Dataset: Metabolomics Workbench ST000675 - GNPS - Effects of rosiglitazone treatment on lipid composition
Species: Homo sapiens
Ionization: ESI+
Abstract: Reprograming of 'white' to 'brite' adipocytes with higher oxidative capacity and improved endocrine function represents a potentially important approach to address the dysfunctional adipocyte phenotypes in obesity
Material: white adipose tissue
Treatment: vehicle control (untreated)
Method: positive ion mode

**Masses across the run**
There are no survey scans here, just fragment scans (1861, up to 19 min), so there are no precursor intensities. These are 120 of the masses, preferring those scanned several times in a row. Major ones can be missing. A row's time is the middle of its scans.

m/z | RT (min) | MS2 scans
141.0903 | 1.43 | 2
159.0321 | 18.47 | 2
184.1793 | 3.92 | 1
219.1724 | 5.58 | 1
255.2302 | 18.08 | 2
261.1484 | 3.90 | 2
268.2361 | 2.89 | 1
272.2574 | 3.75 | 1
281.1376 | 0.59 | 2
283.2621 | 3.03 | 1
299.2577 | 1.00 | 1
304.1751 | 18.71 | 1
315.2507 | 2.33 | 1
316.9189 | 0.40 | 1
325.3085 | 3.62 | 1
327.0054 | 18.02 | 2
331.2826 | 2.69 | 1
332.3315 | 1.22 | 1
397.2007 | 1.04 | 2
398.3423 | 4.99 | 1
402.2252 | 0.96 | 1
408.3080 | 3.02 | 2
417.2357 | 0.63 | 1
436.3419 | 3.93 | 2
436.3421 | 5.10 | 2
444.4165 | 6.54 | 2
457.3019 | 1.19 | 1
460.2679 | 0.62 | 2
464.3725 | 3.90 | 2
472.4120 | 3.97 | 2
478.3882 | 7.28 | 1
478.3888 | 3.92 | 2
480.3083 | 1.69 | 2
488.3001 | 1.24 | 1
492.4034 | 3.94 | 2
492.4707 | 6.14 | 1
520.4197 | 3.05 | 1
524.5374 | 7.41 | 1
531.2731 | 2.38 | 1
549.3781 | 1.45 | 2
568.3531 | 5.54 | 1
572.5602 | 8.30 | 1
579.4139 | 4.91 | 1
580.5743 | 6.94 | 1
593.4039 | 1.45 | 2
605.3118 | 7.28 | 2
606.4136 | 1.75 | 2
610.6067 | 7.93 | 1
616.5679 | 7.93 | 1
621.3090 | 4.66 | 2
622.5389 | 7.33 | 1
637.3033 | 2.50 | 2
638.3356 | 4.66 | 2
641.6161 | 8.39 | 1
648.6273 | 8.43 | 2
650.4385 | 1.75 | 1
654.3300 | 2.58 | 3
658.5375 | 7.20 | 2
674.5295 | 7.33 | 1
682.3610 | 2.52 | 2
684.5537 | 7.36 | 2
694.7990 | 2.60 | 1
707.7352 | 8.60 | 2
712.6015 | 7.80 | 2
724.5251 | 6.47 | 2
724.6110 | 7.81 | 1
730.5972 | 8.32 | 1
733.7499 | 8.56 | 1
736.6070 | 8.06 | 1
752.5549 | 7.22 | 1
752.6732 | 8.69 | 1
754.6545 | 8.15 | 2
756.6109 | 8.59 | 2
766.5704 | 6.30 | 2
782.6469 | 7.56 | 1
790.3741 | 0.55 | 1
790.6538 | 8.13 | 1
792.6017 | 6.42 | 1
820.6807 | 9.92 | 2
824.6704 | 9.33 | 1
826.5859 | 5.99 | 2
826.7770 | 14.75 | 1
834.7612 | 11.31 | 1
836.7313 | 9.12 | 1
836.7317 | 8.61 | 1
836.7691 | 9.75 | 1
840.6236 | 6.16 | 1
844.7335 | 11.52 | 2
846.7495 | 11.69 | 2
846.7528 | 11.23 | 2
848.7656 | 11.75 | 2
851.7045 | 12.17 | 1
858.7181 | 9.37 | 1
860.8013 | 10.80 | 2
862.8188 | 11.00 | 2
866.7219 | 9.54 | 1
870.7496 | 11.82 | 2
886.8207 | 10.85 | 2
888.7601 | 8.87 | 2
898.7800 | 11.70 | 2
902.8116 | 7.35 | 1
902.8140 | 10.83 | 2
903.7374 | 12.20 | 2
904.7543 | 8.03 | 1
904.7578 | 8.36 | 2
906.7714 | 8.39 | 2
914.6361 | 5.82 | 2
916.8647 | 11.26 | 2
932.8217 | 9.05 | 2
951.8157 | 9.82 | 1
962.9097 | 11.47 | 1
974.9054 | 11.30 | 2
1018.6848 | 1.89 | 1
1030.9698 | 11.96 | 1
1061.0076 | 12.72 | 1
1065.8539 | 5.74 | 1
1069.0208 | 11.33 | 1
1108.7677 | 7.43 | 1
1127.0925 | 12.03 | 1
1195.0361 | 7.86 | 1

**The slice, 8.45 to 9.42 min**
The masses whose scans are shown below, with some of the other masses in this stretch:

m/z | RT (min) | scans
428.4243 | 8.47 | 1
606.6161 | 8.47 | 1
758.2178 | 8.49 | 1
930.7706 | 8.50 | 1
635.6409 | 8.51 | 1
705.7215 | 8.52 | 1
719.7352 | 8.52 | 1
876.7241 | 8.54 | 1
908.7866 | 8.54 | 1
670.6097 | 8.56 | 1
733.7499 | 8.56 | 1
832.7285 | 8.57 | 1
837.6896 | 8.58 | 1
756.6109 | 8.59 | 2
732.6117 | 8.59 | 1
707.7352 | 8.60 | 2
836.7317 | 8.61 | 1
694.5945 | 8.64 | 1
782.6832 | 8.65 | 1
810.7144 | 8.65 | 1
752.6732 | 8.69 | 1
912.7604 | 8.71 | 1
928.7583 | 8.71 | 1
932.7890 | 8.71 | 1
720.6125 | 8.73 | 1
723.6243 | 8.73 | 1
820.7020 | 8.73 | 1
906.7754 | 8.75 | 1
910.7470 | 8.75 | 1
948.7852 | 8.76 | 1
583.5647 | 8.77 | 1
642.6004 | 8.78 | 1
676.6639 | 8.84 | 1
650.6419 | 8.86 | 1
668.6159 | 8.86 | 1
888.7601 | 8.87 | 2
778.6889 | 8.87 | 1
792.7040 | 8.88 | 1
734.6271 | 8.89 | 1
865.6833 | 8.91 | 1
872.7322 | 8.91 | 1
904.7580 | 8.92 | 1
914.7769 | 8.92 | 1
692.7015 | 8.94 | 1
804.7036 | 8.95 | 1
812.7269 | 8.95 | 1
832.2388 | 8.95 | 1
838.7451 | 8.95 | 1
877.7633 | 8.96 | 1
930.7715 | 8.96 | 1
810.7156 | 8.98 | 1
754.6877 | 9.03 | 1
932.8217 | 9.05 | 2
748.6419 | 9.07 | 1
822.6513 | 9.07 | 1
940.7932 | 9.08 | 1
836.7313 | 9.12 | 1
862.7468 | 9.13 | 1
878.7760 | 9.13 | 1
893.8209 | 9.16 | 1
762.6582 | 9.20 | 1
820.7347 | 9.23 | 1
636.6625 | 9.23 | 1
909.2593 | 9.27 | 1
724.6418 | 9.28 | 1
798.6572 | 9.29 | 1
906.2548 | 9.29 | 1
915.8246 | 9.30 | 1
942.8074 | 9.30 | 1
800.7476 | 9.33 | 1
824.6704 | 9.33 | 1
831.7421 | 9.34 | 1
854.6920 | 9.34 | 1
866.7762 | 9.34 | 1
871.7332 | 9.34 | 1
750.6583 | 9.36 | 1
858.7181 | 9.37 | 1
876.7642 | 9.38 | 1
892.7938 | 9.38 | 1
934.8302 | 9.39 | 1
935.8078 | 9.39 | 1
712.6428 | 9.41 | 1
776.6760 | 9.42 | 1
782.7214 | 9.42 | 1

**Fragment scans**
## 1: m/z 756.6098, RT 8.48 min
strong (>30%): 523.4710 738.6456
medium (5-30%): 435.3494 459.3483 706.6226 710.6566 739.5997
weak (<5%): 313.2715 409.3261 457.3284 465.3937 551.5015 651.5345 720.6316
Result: Best ion formula, uncertain: C47H82NO6+. This scan alone may not settle the call.

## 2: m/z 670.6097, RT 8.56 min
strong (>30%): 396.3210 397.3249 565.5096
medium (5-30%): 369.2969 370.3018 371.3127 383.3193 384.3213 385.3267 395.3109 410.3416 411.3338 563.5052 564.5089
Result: Composition C42H81NNaO3+; not identified further. Another ion of the same compound would help confirm this.

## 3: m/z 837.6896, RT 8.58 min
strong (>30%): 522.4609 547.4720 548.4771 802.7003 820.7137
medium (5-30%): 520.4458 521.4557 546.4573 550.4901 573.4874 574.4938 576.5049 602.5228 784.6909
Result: Best ion formula, uncertain: C49H93N2O8+. Another ion of the same compound would help confirm this. Confidence 0.89.
Fragment ions: 547.4720 C35H63O4+

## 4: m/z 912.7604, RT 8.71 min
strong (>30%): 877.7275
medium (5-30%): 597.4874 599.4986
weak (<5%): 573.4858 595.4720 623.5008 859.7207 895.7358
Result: Best ion formula, uncertain: C57H102NO7+.
Fragment ions: 573.4858 C37H65O4+ | 597.4874 C39H65O4+ | 599.4986 C39H67O4+ | 877.7275 C57H97O6+ (loss of H2O + NH3) | 895.7358 C57H99O7+ (loss of NH3)

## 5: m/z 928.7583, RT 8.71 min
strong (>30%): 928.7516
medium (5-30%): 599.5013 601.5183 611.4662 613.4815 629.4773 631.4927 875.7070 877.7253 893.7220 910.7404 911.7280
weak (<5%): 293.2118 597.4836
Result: C57H102NO8+; most likely C57H98O8 as [M+NH4]+. No structure assigned. Confidence 0.97. Class: Glycerolipids.
Fragment ions: 293.2118 C18H29O3+ | 597.4836 C39H65O4+ | 599.5013 C39H67O4+ | 601.5183 C39H69O4+ | 611.4662 C39H63O5+ | 613.4815 C39H65O5+ | 629.4773 C39H65O6+ | 631.4927 C39H67O6+ | 875.7070 C57H95O6+ (loss of 2 H2O + NH3) | 893.7220 C57H97O7+ (loss of H2O + NH3) | 911.7280 C57H99O8+ (loss of NH3) | 928.7516 C57H102NO8+ precursor

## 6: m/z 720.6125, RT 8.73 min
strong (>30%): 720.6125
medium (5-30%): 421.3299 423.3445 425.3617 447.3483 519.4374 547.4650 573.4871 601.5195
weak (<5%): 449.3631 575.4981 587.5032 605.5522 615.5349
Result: Best ion formula, uncertain: C44H82NO6+. Confidence 0.72.
Fragment ions: 421.3299 C26H45O4+ | 423.3445 C26H47O4+ | 425.3617 C26H49O4+ | 447.3483 C28H47O4+ | 449.3631 C28H49O4+ | 519.4374 C33H59O4+ | 573.4871 C37H65O4+ | 575.4981 C37H67O4+ | 587.5032 C38H67O4+ | 601.5195 C39H69O4+ | 615.5349 C40H71O4+ | 720.6125 C44H82NO6+ precursor

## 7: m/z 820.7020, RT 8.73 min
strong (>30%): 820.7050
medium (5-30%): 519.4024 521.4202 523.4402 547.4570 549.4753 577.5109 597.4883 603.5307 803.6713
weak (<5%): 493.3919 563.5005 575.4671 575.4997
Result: Best ion formula, uncertain: C50H94NO7+. This scan alone may not settle the call. Confidence 0.67.
Fragment ions: 493.3919 C30H53O5+ | 519.4024 C32H55O5+ | 521.4202 C32H57O5+ | 547.4570 C31H63O7+ | 563.5005 C36H67O4+ | 575.4671 C36H63O5+ | 575.4997 C37H67O4+ | 603.5307 C39H71O4+ | 803.6713 C50H91O7+ (loss of NH3) | 820.7050 C50H94NO7+ precursor

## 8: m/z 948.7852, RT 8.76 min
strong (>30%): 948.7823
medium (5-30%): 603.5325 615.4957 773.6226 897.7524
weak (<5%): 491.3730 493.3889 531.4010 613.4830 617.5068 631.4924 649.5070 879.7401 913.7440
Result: Best ion formula, uncertain: C57H106NO9+.
Fragment ions: 491.3730 C30H51O5+ | 493.3889 C30H53O5+ | 531.4010 C33H55O5+ | 603.5325 C39H71O4+ | 615.4957 C39H67O5+ | 631.4924 C39H67O6+ | 649.5070 C39H69O7+ | 773.6226 C48H85O7+ | 913.7440 C57H101O8+ (loss of H2O + NH3) | 948.7823 C57H106NO9+ precursor

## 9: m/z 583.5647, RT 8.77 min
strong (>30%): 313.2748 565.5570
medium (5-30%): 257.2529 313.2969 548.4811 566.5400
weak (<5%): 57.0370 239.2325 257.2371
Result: Best ion formula, uncertain: C37H75O4+. Another ion of the same compound would help confirm this. Confidence 0.69.
Fragment ions: 313.2748 C19H37O3+ | 565.5570 C37H73O3+ (loss of H2O)

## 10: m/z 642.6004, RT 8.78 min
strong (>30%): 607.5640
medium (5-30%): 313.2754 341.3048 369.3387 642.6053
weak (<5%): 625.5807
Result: Best ion formula, uncertain: C39H80NO5+.
Fragment ions: 341.3048 C21H41O3+ | 369.3387 C23H45O3+ | 607.5640 C39H75O4+ (loss of H2O + NH3) | 642.6053 C39H80NO5+ precursor

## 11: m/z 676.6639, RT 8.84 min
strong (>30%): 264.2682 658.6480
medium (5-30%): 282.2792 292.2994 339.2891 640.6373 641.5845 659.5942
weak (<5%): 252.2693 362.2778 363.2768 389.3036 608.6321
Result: A weak lead: Cer 44:2;O2, C44H85NO3, [M+H]+. Confidence 0.56.
Fragment ions: 264.2682 C18H34N+ | 282.2792 C18H36NO+ | 292.2994 C20H38N+ | 339.2891 C21H39O3+ | 640.6373 C44H82NO+ (loss of 2 H2O) | 658.6480 C44H84NO2+ (loss of H2O)

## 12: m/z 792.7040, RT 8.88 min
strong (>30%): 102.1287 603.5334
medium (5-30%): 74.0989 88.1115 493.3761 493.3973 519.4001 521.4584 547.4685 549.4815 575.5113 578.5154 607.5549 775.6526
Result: Best ion formula, uncertain: C49H94NO6+. Confidence 0.83. Class: Glycerolipids.
Fragment ions: 493.3761 C29H51NO5+• | 521.4584 C33H61O4+ | 547.4685 C35H63O4+ | 578.5154 C36H68NO4+ | 603.5334 C39H71O4+

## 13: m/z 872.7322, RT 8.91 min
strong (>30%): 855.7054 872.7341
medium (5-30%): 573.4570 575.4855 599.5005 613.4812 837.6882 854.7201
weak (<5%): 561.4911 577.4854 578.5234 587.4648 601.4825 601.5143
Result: Best ion formula, uncertain: C54H98NO7+. This spectrum alone may not be enough to confirm it. Confidence 0.68.
Fragment ions: 561.4911 C36H65O4+ | 575.4855 C33H67O7+ | 577.4854 C36H65O5+ | 587.4648 C37H63O5+ | 599.5005 C39H67O4+ | 601.4825 C38H65O5+ | 601.5143 C39H69O4+ | 613.4812 C39H65O5+ | 854.7201 C54H96NO6+ (loss of H2O) | 855.7054 C54H95O7+ (loss of NH3) | 872.7341 C54H98NO7+ precursor

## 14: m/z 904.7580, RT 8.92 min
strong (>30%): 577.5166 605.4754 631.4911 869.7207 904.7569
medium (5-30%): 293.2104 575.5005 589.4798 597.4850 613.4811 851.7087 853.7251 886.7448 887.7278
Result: Best ion formula, uncertain: C55H102NO8+.
Fragment ions: 293.2104 C18H29O3+ | 575.5005 C37H67O4+ | 577.5166 C37H69O4+ | 589.4798 C37H65O5+ | 605.4754 C37H65O6+ | 631.4911 C39H67O6+ | 851.7087 C55H95O6+ (loss of 2 H2O + NH3) | 869.7207 C55H97O7+ (loss of H2O + NH3) | 886.7448 C55H100NO7+ (loss of H2O) | 887.7278 C55H99O8+ (loss of NH3) | 904.7569 C55H102NO8+ precursor

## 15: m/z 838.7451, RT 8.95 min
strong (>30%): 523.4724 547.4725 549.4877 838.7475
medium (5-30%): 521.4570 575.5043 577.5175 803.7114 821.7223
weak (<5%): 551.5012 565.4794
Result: C51H100NO7+; most likely C51H96O7 as [M+NH4]+. No structure assigned. Confidence 0.93. Class: Glycerolipids.
Fragment ions: 521.4570 C33H61O4+ | 523.4724 C33H63O4+ | 549.4877 C35H65O4+ | 565.4794 C35H65O5+ | 577.5175 C37H69O4+ | 803.7114 C51H95O6+ (loss of H2O + NH3) | 821.7223 C51H97O7+ (loss of NH3) | 838.7475 C51H100NO7+ precursor

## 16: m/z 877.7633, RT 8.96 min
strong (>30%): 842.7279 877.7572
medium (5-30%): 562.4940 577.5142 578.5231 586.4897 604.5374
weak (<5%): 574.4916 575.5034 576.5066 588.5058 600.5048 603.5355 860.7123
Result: Best ion formula, uncertain: C53H101N2O7+. Another ion of the same compound would help confirm this. Confidence 0.70.
Fragment ions: 575.5034 C37H67O4+ | 603.5355 C39H71O4+ | 842.7279 C53H96NO6+ (loss of H2O + NH3) | 877.7572 C53H101N2O7+ precursor

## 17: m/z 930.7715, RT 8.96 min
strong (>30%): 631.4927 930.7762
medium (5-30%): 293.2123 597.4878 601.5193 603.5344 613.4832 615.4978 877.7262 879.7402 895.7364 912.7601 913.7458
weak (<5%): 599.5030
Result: Best ion formula, uncertain: C57H104NO8+.
Fragment ions: 293.2123 C18H29O3+ | 597.4878 C39H65O4+ | 599.5030 C39H67O4+ | 601.5193 C39H69O4+ | 603.5344 C39H71O4+ | 613.4832 C39H65O5+ | 615.4978 C39H67O5+ | 631.4927 C39H67O6+ | 877.7262 C57H97O6+ (loss of 2 H2O + NH3) | 895.7364 C57H99O7+ (loss of H2O + NH3) | 912.7601 C57H102NO7+ (loss of H2O) | 913.7458 C57H101O8+ (loss of NH3) | 930.7762 C57H104NO8+ precursor

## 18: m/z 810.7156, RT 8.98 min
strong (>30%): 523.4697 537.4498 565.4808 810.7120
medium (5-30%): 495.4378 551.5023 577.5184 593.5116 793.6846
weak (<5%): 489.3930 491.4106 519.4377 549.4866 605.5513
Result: Best ion formula, uncertain: C49H96NO7+.
Fragment ions: 495.4378 C31H59O4+ | 523.4697 C33H63O4+ | 537.4498 C33H61O5+ | 549.4866 C35H65O4+ | 551.5023 C35H67O4+ | 565.4808 C35H65O5+ | 577.5184 C37H69O4+ | 593.5116 C37H69O5+ | 605.5513 C39H73O4+ | 793.6846 C49H93O7+ (loss of NH3) | 810.7120 C49H96NO7+ precursor

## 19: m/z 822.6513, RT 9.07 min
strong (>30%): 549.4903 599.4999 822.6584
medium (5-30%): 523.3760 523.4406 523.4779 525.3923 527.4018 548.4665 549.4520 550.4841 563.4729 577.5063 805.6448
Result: Best ion formula, uncertain: C52H88NO6+. This scan alone may not settle the call. Confidence 0.68.
Fragment ions: 523.3760 C34H51O4+ | 523.4406 C35H57NO2+• | 523.4779 C36H61NO+• | 525.3923 C34H53O4+ | 548.4665 C34H62NO4+ | 549.4520 C34H61O5+ | 550.4841 C34H64NO4+ | 563.4729 C38H61NO2+• | 577.5063 C36H67NO4+• | 599.4999 C39H67O4+ | 822.6584 C52H88NO6+ precursor

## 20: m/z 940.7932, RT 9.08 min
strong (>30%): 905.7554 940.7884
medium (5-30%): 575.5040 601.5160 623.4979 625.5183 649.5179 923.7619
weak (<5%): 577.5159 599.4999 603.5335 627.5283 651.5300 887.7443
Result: Best ion formula, uncertain: C59H106NO7+.
Fragment ions: 575.5040 C37H67O4+ | 601.5160 C39H69O4+ | 623.4979 C41H67O4+ | 625.5183 C41H69O4+ | 905.7554 C59H101O6+ (loss of H2O + NH3) | 923.7619 C59H103O7+ (loss of NH3) | 940.7884 C59H106NO7+ precursor

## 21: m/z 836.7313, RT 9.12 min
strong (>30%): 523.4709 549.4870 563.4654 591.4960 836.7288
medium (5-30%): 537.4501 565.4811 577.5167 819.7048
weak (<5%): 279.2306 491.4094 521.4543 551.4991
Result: C51H98NO7+; most likely C51H94O7 as [M+NH4]+. No structure assigned. Confidence 0.99. Class: Glycerolipids.
Fragment ions: 521.4543 C33H61O4+ | 523.4709 C33H63O4+ | 537.4501 C33H61O5+ | 549.4870 C35H65O4+ | 563.4654 C35H63O5+ | 565.4811 C35H65O5+ | 577.5167 C37H69O4+ | 591.4960 C37H67O5+ | 819.7048 C51H95O7+ (loss of NH3) | 836.7288 C51H98NO7+ precursor

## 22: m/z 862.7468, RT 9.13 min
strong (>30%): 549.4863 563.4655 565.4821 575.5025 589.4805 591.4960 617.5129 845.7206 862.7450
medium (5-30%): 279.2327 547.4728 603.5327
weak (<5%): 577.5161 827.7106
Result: C53H100NO7+; most likely C53H96O7 as [M+NH4]+. No structure assigned. Confidence 0.99. Class: Glycerolipids.
Fragment ions: 279.2327 C18H31O2+ | 547.4728 C35H63O4+ | 549.4863 C35H65O4+ | 563.4655 C35H63O5+ | 565.4821 C35H65O5+ | 575.5025 C37H67O4+ | 589.4805 C37H65O5+ | 591.4960 C37H67O5+ | 603.5327 C39H71O4+ | 617.5129 C39H69O5+ | 845.7206 C53H97O7+ (loss of NH3) | 862.7450 C53H100NO7+ precursor

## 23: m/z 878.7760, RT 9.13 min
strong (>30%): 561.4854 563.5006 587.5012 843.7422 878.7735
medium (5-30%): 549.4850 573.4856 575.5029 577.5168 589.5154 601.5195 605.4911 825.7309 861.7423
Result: Best ion formula, uncertain: C54H104NO7+. Confidence 0.60.
Fragment ions: 549.4850 C35H65O4+ | 561.4854 C36H65O4+ | 563.5006 C36H67O4+ | 575.5029 C37H67O4+ | 577.5168 C37H69O4+ | 589.5154 C38H69O4+ | 825.7309 C54H97O5+ (loss of 2 H2O + NH3) | 843.7422 C54H99O6+ (loss of H2O + NH3) | 878.7735 C54H104NO7+ precursor

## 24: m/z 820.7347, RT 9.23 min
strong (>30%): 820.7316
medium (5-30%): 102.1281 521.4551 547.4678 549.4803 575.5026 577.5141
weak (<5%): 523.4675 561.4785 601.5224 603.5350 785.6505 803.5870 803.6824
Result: Composition C51H98NO6+; not identified further. Confidence 0.91. Class: Glycerolipids.
Fragment ions: 521.4551 C33H61O4+ | 523.4675 C33H63O4+ | 547.4678 C35H63O4+ | 561.4785 C35H63NO4+• | 575.5026 C37H67O4+ | 577.5141 C37H69O4+ | 603.5350 C39H71O4+ | 820.7316 C51H98NO6+ precursor

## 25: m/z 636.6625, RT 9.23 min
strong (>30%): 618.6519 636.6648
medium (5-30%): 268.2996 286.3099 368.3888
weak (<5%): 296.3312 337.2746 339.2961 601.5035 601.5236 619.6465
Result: [M+H]+ of C42H85NO2; a weak lead is N-[(2S,3R)-3-hydroxyoctadecan-2-yl]tetracosanamide, CCCCCCCCCCCCCCCCCCCCCCCC(=O)NC(C)C(O)CCCCCCCCCCCCCCC or something close to it. Confidence 0.53.
Fragment ions: 268.2996 C18H38N+ | 286.3099 C18H40NO+ | 368.3888 C24H50NO+ | 618.6519 C42H84NO+ (loss of H2O) | 636.6648 C42H86NO2+ precursor

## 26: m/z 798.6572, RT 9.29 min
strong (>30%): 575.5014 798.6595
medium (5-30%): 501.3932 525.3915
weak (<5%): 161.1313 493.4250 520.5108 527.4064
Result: Best ion formula, uncertain: C50H88NO6+.
Fragment ions: 161.1313 C12H17+ | 501.3932 C32H53O4+ | 525.3915 C34H53O4+ | 575.5014 C37H67O4+ | 798.6595 C50H88NO6+ precursor

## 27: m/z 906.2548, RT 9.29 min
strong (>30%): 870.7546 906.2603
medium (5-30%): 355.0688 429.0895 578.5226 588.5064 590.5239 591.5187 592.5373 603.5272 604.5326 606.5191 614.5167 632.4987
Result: Likely siloxane background ion. This scan alone may not settle the call. Confidence 0.93.

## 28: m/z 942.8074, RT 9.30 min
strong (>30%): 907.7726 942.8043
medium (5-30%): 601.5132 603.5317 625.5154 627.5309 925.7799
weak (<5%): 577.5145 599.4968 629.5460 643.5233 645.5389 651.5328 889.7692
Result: C59H108NO7+; most likely C59H104O7 as [M+NH4]+. No structure assigned. Confidence 0.73.
Fragment ions: 577.5145 C37H69O4+ | 603.5317 C39H71O4+ | 625.5154 C41H69O4+ | 627.5309 C41H71O4+ | 629.5460 C41H73O4+ | 907.7726 C59H103O6+ (loss of H2O + NH3) | 925.7799 C59H105O7+ (loss of NH3) | 942.8043 C59H108NO7+ precursor

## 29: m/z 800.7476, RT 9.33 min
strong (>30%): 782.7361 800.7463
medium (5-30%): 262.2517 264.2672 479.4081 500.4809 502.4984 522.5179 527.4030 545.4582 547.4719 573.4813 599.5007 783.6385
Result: A weak lead: Cer 52:4;O3, C52H97NO4, [M+H]+. Confidence 0.69.
Fragment ions: 262.2517 C18H32N+ | 264.2672 C18H34N+ | 479.4081 C30H55O4+ | 500.4809 C34H62NO+ | 502.4984 C34H64NO+ | 522.5179 C38H66+• | 545.4582 C35H61O4+ | 547.4719 C35H63O4+ | 782.7361 C52H96NO3+ (loss of H2O) | 800.7463 C52H98NO4+ precursor

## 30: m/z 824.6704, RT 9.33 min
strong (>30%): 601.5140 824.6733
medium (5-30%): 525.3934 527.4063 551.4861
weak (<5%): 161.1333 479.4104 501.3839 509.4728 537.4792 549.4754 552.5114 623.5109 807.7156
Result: Best ion formula, uncertain: C52H90NO6+.
Fragment ions: 161.1333 C12H17+ | 479.4104 C30H55O4+ | 525.3934 C34H53O4+ | 527.4063 C34H55O4+ | 601.5140 C39H69O4+ | 824.6733 C52H90NO6+ precursor

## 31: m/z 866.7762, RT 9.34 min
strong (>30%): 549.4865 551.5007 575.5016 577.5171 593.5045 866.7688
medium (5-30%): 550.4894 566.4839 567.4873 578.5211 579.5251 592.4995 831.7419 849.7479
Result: Mass differences fit NH3 to 849.7479, H2O + NH3 to 831.7419. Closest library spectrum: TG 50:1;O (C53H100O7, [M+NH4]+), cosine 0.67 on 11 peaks; too weak to name it. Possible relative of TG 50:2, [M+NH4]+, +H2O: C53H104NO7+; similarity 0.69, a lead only.

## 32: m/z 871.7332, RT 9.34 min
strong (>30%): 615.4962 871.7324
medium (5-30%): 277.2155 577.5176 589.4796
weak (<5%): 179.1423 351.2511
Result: Best ion formula, uncertain: C53H100NaO7+.
Fragment ions: 179.1423 C12H19O+ | 615.4962 C37H68NaO5+ | 871.7324 C53H100NaO7+ precursor

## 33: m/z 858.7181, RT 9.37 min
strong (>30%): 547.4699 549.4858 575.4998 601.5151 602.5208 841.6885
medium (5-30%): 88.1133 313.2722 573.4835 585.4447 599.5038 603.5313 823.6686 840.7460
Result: Best ion formula, uncertain: C53H96NO7+. Confidence 0.70. Class: Glycerolipids.
Fragment ions: 313.2722 C19H37O3+ | 547.4699 C35H63O4+ | 549.4858 C35H65O4+ | 573.4835 C37H65O4+ | 575.4998 C37H67O4+ | 599.5038 C39H67O4+ | 601.5151 C39H69O4+ | 603.5313 C39H71O4+ | 841.6885 C53H93O7+ (loss of NH3)

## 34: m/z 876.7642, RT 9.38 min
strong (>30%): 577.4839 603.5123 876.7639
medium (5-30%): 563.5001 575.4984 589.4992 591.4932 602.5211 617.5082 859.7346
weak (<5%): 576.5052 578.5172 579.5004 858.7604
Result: C54H102NO7+; most likely C54H98O7 as [M+NH4]+. No structure assigned. Confidence 0.89. Class: Glycerolipids.
Fragment ions: 563.5001 C36H67O4+ | 575.4984 C37H67O4+ | 577.4839 C36H65O5+ | 578.5172 C36H68NO4+ | 579.5004 C36H67O5+ | 589.4992 C34H69O7+ | 591.4932 C37H67O5+ | 859.7346 C54H99O7+ (loss of NH3) | 876.7639 C54H102NO7+ precursor

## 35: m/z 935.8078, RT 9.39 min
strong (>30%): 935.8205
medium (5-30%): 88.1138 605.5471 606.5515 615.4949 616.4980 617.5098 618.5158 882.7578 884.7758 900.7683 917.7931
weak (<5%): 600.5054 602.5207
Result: Best ion formula, uncertain: C57H108NO8+. The selected precursor is its M+1 isotope peak.

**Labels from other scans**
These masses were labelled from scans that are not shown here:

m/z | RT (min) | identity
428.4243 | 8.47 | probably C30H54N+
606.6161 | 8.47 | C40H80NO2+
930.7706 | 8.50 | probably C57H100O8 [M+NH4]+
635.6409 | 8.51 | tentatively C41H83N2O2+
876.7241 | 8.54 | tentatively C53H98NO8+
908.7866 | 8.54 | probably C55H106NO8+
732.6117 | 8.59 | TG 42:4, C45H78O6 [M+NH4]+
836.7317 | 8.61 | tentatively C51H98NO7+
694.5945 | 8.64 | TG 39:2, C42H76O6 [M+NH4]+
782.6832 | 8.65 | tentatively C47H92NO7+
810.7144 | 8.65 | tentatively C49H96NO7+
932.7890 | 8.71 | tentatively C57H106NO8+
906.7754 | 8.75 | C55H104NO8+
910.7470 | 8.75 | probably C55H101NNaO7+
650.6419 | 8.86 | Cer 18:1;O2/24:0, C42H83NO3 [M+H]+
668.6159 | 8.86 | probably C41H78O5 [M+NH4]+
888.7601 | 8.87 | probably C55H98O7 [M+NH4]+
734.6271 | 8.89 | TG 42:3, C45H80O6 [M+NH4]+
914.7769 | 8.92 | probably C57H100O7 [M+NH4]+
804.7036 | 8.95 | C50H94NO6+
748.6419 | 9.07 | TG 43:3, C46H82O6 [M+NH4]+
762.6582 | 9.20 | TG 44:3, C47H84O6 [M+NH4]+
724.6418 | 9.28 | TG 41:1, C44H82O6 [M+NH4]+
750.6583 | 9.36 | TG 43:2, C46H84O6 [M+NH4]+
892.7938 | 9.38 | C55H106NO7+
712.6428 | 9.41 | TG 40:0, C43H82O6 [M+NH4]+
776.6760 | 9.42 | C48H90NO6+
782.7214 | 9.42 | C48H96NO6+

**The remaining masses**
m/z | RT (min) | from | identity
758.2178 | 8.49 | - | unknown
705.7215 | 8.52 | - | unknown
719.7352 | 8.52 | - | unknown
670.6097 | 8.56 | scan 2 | probably C42H81NNaO3+
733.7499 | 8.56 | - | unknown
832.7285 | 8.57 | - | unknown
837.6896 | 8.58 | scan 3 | tentatively C49H93N2O8+
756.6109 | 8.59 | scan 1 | tentatively C47H82NO6+
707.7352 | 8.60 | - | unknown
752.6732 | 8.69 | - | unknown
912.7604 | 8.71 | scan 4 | tentatively C57H102NO7+
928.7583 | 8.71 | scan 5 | probably C57H98O8 [M+NH4]+
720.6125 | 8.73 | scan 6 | tentatively C44H82NO6+
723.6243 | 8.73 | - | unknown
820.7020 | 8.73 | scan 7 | tentatively C50H94NO7+
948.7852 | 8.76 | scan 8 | tentatively C57H106NO9+
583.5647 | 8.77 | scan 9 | tentatively C37H75O4+
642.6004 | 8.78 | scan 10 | tentatively C39H80NO5+
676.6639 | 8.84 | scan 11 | tentatively Cer 44:2;O2, C44H85NO3 [M+H]+
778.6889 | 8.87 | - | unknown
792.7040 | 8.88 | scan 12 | tentatively C49H94NO6+
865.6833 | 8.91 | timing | probably [M+2Na-H]+ of the molecule that gives 838.7451 (C51H96O7)
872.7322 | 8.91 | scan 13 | tentatively C54H98NO7+
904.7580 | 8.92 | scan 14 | tentatively C55H102NO8+
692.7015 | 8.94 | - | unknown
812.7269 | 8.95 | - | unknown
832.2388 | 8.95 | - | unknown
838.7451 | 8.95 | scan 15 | probably C51H96O7 [M+NH4]+
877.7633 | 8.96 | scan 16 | tentatively C53H101N2O7+
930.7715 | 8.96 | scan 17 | tentatively C57H104NO8+
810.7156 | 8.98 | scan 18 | tentatively C49H96NO7+
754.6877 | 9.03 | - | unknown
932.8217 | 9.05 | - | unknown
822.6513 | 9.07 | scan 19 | tentatively C52H88NO6+
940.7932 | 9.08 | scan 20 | tentatively C59H106NO7+
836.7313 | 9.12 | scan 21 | probably C51H94O7 [M+NH4]+
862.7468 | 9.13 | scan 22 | probably C53H96O7 [M+NH4]+
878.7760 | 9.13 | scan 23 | tentatively C54H104NO7+
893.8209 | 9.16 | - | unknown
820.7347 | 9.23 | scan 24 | C51H98NO6+
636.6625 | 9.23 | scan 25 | tentatively N-[(2S,3R)-3-hydroxyoctadecan-2-yl]tetracosanamide or an isomer, C42H85NO2 [M+H]+
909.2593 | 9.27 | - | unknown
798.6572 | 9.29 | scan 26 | tentatively C50H88NO6+
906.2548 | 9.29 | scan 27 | probably a siloxane background ion
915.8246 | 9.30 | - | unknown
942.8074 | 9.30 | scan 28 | probably C59H104O7 [M+NH4]+
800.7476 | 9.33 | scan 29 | tentatively Cer 52:4;O3, C52H97NO4 [M+H]+
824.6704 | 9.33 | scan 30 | tentatively C52H90NO6+
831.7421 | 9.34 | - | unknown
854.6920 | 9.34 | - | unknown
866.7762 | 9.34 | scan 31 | unknown
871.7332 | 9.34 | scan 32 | tentatively C53H100NaO7+
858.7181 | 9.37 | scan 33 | tentatively C53H96NO7+
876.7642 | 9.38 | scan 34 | probably C54H98O7 [M+NH4]+
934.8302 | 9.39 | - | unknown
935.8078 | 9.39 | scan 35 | perhaps an isotope peak of C57H108NO8+

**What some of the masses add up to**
- At 8.95 min, 2 masses probably come from one molecule, C51H96O7: 838.7451 [M+NH4]+ and 865.6833 [M+2Na-H]+.